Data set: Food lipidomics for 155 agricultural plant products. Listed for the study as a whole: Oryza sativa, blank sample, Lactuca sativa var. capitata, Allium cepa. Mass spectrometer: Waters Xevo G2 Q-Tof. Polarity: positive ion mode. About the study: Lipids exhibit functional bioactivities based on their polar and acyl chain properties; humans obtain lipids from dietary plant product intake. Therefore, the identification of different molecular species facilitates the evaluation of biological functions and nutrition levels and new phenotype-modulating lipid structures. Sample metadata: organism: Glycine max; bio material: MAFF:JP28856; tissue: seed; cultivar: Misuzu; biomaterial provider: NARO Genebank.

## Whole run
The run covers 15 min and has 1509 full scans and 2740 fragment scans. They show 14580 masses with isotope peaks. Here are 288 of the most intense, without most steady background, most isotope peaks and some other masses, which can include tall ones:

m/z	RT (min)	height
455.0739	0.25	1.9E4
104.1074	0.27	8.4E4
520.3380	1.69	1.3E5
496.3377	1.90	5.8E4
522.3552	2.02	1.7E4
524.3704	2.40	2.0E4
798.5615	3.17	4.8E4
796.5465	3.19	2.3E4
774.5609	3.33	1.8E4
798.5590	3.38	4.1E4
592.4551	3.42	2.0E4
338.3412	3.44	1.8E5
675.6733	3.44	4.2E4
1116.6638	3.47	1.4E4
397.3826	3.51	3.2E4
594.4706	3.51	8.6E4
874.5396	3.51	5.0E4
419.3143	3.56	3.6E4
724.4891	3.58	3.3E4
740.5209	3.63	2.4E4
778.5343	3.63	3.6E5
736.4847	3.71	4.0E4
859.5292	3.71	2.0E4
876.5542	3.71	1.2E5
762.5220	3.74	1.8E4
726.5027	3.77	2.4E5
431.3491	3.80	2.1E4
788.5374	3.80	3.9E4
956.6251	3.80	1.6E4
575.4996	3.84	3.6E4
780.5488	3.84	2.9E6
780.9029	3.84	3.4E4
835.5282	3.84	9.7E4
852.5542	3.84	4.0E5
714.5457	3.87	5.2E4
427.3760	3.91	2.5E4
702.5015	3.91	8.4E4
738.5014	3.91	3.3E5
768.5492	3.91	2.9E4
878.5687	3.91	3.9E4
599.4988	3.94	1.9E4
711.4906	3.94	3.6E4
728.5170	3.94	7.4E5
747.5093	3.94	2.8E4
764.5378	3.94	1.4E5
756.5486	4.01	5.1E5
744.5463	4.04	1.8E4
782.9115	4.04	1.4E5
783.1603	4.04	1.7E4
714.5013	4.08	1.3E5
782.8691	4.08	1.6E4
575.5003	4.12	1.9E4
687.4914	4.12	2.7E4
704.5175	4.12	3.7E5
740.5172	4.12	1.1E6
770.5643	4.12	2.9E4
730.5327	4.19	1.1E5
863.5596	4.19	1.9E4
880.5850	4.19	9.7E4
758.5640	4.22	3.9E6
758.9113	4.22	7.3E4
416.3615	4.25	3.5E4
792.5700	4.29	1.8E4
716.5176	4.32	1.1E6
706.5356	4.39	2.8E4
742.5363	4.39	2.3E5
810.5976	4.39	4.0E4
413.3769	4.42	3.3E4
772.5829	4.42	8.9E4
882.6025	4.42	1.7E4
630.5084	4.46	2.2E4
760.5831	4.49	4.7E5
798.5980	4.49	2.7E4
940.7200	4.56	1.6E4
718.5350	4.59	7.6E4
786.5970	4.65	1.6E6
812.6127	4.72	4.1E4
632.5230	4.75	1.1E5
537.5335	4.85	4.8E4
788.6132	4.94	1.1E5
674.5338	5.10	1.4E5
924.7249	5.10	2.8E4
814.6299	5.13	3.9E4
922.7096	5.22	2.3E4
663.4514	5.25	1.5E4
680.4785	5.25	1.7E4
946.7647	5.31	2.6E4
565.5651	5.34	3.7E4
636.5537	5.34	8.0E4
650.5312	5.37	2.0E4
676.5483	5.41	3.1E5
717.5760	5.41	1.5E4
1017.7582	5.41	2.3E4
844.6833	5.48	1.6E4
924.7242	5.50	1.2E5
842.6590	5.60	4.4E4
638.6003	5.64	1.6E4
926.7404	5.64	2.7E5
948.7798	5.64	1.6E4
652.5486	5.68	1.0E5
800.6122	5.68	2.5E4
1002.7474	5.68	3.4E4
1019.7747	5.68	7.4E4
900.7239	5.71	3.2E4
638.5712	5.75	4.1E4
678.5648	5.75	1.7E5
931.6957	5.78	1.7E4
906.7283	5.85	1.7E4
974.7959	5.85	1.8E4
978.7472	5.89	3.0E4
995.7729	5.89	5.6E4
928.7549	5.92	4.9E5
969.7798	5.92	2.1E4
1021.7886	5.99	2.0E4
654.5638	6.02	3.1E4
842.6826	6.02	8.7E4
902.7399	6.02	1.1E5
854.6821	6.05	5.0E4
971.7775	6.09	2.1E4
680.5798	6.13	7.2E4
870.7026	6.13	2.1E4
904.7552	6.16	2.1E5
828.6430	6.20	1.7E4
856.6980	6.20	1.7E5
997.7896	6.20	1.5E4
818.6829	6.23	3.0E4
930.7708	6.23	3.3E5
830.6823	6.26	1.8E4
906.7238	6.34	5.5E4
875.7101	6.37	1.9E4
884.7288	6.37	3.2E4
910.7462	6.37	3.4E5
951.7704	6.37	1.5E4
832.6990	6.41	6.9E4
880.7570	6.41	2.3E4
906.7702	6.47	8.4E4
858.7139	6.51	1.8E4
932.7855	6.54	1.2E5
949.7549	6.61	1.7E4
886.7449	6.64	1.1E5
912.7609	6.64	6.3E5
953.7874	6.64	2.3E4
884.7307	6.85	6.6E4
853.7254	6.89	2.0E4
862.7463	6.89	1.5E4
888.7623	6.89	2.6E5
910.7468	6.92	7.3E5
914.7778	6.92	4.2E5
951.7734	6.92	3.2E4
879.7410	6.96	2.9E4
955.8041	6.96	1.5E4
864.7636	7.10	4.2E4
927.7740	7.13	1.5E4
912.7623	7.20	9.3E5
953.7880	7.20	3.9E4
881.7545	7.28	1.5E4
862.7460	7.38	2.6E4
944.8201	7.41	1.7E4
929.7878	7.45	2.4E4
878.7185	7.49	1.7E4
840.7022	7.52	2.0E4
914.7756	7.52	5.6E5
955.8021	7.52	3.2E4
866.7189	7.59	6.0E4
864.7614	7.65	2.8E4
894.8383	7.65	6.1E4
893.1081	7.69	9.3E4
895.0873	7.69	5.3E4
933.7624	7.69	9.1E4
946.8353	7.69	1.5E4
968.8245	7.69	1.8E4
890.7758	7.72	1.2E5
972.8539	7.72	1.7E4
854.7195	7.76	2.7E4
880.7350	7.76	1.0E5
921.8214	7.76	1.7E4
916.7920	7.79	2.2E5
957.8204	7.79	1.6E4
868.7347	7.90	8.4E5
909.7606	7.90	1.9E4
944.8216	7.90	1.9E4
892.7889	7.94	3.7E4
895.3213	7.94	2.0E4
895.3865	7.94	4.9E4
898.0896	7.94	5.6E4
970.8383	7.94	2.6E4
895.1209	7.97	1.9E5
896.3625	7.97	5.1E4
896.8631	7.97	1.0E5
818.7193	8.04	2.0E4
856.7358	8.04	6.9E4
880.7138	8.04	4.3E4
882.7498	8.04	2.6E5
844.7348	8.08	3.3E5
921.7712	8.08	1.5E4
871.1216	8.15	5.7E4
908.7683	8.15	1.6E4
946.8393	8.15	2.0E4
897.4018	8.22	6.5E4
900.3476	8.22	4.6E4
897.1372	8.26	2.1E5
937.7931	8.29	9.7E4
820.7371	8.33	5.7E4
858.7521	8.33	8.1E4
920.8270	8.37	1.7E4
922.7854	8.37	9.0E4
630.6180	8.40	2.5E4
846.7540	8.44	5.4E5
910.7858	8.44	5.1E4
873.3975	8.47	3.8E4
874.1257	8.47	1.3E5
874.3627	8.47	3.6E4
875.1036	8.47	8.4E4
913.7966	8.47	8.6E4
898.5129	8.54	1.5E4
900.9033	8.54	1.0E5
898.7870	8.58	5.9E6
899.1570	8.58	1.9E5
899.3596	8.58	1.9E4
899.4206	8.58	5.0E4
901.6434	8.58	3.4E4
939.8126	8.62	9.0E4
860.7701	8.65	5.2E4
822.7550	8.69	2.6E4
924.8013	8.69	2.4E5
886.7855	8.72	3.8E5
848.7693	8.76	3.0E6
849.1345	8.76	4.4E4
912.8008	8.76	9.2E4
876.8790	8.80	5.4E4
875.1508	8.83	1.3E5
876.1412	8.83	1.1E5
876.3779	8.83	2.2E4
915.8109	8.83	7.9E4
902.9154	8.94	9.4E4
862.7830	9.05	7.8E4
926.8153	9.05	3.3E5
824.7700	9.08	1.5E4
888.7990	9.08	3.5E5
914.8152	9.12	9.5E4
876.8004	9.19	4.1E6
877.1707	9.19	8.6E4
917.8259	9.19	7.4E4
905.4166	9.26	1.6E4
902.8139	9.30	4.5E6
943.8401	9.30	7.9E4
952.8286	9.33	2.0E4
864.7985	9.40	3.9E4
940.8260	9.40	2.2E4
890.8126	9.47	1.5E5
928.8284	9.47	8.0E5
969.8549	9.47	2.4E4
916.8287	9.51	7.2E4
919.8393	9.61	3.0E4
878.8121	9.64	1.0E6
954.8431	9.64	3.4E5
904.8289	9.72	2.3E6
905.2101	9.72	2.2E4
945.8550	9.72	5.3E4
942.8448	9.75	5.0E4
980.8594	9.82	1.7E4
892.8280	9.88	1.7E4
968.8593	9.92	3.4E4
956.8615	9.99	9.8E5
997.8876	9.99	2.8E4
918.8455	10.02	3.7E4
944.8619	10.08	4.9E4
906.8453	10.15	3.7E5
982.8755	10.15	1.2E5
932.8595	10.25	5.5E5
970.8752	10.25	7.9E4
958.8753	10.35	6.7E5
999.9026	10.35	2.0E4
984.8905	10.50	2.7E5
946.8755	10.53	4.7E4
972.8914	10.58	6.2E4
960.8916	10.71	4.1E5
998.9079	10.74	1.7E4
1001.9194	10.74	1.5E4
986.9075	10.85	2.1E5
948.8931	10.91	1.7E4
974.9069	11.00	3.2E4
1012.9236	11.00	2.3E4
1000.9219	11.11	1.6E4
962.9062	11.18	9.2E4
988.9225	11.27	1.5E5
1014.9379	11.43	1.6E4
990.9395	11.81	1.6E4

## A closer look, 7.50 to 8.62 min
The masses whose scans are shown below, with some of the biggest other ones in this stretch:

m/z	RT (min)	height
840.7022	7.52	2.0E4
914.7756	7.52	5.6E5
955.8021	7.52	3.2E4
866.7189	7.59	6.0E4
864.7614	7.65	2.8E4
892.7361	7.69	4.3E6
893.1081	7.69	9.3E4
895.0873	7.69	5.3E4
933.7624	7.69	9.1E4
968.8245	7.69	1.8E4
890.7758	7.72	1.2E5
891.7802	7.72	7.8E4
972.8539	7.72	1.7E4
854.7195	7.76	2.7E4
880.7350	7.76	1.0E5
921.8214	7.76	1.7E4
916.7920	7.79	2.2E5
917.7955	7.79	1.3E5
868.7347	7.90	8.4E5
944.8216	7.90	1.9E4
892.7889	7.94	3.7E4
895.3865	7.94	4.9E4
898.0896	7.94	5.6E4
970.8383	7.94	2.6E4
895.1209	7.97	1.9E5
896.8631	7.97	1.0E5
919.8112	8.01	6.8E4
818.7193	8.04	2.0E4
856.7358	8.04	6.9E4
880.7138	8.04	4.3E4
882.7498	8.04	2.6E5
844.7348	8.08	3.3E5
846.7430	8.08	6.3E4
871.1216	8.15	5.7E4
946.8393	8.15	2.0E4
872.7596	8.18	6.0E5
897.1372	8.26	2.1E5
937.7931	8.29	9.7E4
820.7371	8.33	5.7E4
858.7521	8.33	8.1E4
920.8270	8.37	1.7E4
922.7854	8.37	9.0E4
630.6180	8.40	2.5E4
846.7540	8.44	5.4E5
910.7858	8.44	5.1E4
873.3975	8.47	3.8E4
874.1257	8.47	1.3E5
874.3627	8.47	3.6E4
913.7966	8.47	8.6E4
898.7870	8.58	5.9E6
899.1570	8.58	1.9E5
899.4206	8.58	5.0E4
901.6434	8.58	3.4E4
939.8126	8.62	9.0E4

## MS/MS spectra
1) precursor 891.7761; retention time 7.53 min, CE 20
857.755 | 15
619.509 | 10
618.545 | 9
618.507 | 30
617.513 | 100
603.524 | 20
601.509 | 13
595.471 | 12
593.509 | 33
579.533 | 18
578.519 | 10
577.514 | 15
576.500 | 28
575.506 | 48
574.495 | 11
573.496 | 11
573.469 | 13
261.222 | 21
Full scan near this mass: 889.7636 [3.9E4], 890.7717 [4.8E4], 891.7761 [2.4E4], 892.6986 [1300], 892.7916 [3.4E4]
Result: Ion formula probably C55H104NO7+. Confidence 0.85. Class: Glycerolipids. What was isolated is the M+1 isotope of that ion.

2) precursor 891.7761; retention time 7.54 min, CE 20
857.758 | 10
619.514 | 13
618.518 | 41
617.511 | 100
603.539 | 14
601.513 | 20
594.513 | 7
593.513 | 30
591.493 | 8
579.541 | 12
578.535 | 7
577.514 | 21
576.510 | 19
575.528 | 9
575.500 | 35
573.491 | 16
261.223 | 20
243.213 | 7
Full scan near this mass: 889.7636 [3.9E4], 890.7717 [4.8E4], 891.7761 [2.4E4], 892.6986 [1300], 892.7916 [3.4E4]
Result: Ion formula probably C55H104NO7+.

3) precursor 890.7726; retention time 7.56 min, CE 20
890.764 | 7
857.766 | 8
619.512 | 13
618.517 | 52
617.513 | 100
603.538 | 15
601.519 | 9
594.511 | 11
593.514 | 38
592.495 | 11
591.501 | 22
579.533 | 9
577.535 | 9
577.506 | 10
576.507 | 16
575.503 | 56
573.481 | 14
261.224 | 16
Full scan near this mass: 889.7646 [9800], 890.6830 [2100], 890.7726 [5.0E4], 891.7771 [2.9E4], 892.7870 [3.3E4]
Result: Ion formula probably C55H102NO7+.

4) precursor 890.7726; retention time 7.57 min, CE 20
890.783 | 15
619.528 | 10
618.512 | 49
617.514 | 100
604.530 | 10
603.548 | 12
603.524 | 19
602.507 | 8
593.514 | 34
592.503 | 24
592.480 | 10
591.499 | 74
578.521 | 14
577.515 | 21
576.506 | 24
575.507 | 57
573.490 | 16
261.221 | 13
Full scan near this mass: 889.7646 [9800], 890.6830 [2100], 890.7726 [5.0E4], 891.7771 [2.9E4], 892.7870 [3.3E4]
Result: Ion formula probably C55H102NO7+. What was isolated is the M+2 isotope of that ion. Confidence 0.79.

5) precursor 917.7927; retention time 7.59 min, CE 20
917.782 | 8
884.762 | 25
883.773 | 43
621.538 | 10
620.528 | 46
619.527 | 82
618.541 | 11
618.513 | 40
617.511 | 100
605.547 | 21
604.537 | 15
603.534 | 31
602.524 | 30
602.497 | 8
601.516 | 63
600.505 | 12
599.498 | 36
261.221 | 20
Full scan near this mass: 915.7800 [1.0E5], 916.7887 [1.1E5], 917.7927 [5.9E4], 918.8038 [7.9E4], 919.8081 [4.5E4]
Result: The ion is C57H106NO7+. Confidence 0.97. Class: Glycerolipids. What was isolated is the M+1 isotope of that ion.

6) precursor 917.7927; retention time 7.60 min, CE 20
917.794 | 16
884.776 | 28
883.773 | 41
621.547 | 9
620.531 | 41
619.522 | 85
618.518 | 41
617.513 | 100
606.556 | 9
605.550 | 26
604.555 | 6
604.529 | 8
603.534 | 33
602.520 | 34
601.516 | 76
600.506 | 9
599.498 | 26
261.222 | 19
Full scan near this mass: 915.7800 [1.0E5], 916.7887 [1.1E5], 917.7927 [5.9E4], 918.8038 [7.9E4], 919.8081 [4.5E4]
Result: The ion is C57H106NO7+. Confidence 0.97. Class: Glycerolipids. What was isolated is the M+1 isotope of that ion.

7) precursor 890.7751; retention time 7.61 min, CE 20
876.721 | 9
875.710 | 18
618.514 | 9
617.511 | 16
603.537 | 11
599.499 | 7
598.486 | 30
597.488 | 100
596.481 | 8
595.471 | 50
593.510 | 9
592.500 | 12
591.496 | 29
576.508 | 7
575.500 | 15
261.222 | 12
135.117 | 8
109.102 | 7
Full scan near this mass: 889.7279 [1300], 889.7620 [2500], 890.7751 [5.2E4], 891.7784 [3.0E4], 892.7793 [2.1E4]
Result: The ion is C55H104NO7+. Much of the strong signal is not assigned to this ion.

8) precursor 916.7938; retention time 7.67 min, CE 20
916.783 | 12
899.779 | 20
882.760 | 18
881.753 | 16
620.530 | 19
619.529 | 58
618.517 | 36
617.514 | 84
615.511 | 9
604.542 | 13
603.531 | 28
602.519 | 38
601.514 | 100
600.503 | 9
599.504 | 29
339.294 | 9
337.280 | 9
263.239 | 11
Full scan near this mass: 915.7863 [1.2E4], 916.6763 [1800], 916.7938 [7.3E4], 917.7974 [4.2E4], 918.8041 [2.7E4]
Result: The ion is C57H106NO7+. Confidence 1.00. Class: Glycerolipids.
Annotated peaks: 263.239: C18H31O+; 599.504: C39H67O4+; 600.503: C38H66NO4+; 617.514: C39H69O5+; 619.529: C39H71O5+; 882.760: C56H100NO6+

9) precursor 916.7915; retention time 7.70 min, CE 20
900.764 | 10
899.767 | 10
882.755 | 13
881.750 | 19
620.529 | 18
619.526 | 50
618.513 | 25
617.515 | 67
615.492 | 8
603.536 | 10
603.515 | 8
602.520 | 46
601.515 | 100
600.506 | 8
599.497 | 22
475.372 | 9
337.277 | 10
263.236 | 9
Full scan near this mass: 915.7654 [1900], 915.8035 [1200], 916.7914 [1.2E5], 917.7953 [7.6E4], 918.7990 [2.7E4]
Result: The ion is C57H106NO7+. Confidence 1.00. Class: Glycerolipids.
Annotated peaks: 263.236: C18H31O+; 603.536: C39H71O4+; 617.515: C39H69O5+; 618.513: C38H68NO5+; 882.755: C56H100NO6+; 899.767: C57H103O7+ loss of NH3; 900.764: C56H102NO7+ loss of CH4

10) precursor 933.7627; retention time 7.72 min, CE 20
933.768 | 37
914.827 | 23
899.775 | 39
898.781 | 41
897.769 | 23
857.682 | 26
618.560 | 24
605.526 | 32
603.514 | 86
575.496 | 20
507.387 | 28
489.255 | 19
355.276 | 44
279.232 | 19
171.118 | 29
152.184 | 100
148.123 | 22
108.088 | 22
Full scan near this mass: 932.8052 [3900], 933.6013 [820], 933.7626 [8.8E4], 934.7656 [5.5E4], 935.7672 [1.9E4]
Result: The ion is C59H101N2O6+. This ion alone may not settle the call. Confidence 0.93.
Annotated peaks: 171.118: C13H15+; 279.232: C18H31O2+; 355.276: C23H35N2O+; 575.496: C39H63N2O+; 933.768: precursor

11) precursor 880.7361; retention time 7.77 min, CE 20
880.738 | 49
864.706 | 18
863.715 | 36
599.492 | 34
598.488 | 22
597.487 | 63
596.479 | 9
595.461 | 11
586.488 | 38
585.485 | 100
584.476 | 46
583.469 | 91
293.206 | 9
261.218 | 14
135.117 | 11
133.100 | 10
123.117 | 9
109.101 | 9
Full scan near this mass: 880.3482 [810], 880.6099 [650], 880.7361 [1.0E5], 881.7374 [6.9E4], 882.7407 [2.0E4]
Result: The ion is C56H98NO6+. Confidence 1.00. Class: Glycerolipids.
Annotated peaks: 109.101: C8H13+; 123.117: C9H15+; 135.117: C10H15+; 583.469: C38H63O4+; 585.485: C38H65O4+; 597.487: C39H65O4+; 863.715: C56H95O6+ loss of NH3; 864.706: C55H94NO6+ loss of CH4; 880.738: precursor

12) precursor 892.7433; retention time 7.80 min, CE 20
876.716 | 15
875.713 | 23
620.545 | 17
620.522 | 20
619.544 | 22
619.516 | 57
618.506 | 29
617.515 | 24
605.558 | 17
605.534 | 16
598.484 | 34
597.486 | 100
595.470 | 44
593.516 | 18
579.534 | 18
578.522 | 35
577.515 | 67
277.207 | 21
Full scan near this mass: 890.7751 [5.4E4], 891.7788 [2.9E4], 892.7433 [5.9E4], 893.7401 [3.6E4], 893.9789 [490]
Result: The ion is C57H98NO6+. Confidence 0.91. Class: Glycerolipids. A better scan would help confirm this.
Annotated peaks: 579.534: C37H71O4+; 593.516: C37H69O5+; 595.470: C39H63O4+; 597.486: C39H65O4+; 598.484: C38H64NO4+; 605.534: C42H69O2+; 617.515: C39H69O5+; 618.506: C38H68NO5+; 619.544: C43H71O2+; 620.545: C42H70NO2+; 875.713: C57H95O6+ loss of NH3; 876.716: C56H94NO6+ loss of CH4

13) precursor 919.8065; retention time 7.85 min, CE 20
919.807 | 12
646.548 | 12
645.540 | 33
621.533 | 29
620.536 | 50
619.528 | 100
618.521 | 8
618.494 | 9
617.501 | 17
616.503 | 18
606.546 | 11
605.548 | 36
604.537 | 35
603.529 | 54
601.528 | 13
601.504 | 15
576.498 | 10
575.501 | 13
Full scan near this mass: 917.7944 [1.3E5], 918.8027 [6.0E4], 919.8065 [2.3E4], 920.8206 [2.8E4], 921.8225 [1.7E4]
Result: Ion formula probably C57H108NO7+.

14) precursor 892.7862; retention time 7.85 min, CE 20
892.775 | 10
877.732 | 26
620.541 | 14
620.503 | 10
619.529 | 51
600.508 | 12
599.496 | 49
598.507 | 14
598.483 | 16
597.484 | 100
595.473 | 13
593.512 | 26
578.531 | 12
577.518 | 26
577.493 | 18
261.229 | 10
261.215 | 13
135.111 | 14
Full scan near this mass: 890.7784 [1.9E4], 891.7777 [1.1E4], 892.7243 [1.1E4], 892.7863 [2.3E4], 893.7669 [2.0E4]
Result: Ion formula probably C55H104NO7+. What was isolated is the M+2 isotope of that ion.

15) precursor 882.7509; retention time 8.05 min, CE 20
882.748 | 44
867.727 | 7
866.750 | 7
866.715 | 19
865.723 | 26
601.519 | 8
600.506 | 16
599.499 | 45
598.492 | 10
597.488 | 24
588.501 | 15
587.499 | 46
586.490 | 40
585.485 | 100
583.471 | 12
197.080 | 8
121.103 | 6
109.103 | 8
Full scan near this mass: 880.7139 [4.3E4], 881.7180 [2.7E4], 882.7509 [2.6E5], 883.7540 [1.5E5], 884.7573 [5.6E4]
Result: The ion is C56H100NO6+.

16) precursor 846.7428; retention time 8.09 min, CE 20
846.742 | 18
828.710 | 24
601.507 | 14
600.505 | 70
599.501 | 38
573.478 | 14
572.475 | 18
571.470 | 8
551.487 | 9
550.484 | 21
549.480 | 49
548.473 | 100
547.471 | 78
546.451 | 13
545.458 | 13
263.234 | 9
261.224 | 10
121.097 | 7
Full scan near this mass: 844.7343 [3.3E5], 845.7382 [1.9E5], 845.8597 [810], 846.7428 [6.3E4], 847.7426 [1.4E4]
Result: The ion is C53H98NO6+. Confidence 0.93. Class: Glycerolipids. What was isolated is the M+2 isotope of that ion.

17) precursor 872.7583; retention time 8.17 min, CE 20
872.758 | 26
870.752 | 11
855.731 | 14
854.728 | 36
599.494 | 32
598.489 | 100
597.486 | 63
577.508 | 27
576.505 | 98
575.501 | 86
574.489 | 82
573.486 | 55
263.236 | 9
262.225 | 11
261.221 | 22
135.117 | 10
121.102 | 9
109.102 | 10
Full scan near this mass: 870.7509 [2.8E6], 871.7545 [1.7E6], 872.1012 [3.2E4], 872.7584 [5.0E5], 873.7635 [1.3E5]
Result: Ion formula probably C55H100NO6+. Confidence 0.84. Class: Glycerolipids. What was isolated is the M+2 isotope of that ion.

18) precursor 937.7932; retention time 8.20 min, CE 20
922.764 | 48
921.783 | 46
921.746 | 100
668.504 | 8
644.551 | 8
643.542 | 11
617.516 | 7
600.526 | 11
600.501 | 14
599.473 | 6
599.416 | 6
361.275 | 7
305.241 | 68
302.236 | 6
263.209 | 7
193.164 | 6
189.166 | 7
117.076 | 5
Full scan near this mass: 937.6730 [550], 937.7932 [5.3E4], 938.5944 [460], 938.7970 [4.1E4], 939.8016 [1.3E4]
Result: The ion is C59H105N2O6+. This ion alone may not settle the call.

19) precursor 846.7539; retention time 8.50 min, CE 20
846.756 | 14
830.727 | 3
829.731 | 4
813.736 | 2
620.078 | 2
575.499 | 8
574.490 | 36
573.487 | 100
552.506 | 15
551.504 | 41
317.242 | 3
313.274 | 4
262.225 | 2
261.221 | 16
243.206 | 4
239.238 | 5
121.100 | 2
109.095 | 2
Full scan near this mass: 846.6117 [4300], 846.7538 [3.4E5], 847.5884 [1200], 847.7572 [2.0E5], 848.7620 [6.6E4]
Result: Lipid: TG 50:3 (C53H96O6, [M+NH4]+).
Annotated peaks: 239.238: C16H31O+; 261.221: C18H29O+; 551.504: C35H67O4+; 573.487: C37H65O4+; 846.756: precursor

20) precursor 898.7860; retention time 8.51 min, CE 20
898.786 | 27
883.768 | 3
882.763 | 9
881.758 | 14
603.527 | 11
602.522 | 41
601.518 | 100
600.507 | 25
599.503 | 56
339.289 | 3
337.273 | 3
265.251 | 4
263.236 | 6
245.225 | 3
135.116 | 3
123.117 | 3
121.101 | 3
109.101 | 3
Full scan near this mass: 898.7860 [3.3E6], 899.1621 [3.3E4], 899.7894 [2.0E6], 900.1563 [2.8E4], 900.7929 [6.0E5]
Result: [M+NH4]+ of TG 54:5, C57H100O6 (rule-based lipid annotation).
Annotated peaks: 263.236: C18H31O+; 599.503: C39H67O4+; 601.518: C39H69O4+; 881.758: C57H101O6+ loss of NH3; 882.763: C56H100NO6+ loss of CH4; 898.786: precursor

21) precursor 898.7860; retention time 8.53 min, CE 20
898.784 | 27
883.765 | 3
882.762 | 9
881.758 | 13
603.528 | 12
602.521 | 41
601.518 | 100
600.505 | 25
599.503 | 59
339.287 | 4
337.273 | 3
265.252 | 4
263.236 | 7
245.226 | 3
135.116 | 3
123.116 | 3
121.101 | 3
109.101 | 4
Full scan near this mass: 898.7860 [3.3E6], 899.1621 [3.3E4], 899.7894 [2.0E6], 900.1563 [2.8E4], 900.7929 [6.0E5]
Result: triacylglycerol; TG 54:5; C57H100O6; [M+NH4]+.
Annotated peaks: 263.236: C18H31O+; 599.503: C39H67O4+; 601.518: C39H69O4+; 881.758: C57H101O6+ loss of NH3; 882.762: C56H100NO6+ loss of CH4; 898.784: precursor

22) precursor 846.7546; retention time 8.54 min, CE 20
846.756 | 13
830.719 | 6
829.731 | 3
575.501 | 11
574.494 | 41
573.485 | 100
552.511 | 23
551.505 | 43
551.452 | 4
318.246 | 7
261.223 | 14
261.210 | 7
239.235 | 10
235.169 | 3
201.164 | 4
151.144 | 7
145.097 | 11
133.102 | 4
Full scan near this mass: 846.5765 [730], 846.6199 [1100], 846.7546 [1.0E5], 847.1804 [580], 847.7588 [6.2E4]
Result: [M+NH4]+ of TG 50:3, C53H96O6 (rule-based lipid annotation).
Annotated peaks: 133.102: C10H13+; 261.223: C18H29O+; 318.246: C20H32NO2+; 551.505: C35H67O4+; 573.485: C37H65O4+; 575.501: C37H67O4+; 830.719: C52H96NO6+ loss of CH4; 846.756: precursor

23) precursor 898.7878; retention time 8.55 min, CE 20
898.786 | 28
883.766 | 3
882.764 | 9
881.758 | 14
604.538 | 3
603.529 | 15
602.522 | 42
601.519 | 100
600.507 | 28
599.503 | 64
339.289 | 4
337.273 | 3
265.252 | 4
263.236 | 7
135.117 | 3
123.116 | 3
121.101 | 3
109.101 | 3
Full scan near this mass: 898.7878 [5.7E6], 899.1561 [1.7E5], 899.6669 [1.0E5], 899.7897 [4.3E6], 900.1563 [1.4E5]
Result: [M+NH4]+ of TG 54:5, C57H100O6 (rule-based lipid annotation).
Annotated peaks: 263.236: C18H31O+; 265.252: C18H33O+; 599.503: C39H67O4+; 601.519: C39H69O4+; 881.758: C57H101O6+ loss of NH3; 898.786: precursor

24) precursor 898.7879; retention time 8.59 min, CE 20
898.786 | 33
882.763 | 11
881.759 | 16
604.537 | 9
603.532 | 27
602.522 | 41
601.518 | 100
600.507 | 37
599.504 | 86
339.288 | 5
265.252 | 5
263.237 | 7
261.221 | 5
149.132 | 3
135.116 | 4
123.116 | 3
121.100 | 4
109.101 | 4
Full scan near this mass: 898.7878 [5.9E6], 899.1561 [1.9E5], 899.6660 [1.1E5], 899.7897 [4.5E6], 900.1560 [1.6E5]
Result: [M+NH4]+ of TG 54:5, C57H100O6 (rule-based lipid annotation).
Annotated peaks: 109.101: C8H13+; 121.100: C9H13+; 135.116: C10H15+; 261.221: C18H29O+; 263.237: C18H31O+; 265.252: C18H33O+; 339.288: C21H39O3+; 599.504: C39H67O4+; 601.518: C39H69O4+; 603.532: C39H71O4+; 881.759: C57H101O6+ loss of NH3; 882.763: C56H100NO6+ loss of CH4; 898.786: precursor

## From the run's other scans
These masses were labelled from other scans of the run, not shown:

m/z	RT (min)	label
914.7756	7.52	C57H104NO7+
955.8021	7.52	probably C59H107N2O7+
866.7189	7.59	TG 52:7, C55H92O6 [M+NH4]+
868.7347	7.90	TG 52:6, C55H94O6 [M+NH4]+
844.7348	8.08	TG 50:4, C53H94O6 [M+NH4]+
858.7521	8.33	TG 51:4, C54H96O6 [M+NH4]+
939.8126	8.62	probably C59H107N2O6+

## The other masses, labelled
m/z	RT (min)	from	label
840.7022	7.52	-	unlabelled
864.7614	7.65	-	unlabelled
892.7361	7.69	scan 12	probably C57H98NO6+
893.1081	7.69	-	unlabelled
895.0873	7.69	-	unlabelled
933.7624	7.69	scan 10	probably C59H101N2O6+
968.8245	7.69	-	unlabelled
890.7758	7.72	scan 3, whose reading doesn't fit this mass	unlabelled
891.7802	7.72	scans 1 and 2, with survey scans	probably an isotope peak of 890.7758
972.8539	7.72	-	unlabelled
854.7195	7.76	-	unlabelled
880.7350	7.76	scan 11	C56H98NO6+
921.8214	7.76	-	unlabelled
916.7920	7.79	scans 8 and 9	C57H106NO7+
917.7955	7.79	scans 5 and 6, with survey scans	probably an isotope peak of 916.7920
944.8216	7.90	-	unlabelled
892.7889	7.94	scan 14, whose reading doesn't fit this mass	unlabelled
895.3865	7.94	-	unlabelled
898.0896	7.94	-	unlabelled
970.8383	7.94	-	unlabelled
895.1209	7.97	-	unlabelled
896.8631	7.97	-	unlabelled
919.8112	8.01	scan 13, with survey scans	probably an isotope peak of 918.8080
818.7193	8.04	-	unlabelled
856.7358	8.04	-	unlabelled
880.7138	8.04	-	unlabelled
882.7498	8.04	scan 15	probably C56H100NO6+
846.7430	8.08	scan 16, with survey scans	probably an isotope peak of 844.7348
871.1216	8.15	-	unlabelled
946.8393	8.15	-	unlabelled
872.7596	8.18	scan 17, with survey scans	probably an isotope peak of 870.7515
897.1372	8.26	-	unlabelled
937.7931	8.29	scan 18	probably C59H105N2O6+
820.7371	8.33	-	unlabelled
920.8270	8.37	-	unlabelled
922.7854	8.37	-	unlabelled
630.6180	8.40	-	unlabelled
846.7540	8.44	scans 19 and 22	TG 50:3, C53H96O6 [M+NH4]+
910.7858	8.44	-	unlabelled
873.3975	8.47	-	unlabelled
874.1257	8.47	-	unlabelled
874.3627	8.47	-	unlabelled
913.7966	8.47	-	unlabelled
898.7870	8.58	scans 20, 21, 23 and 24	TG 54:5, C57H100O6 [M+NH4]+
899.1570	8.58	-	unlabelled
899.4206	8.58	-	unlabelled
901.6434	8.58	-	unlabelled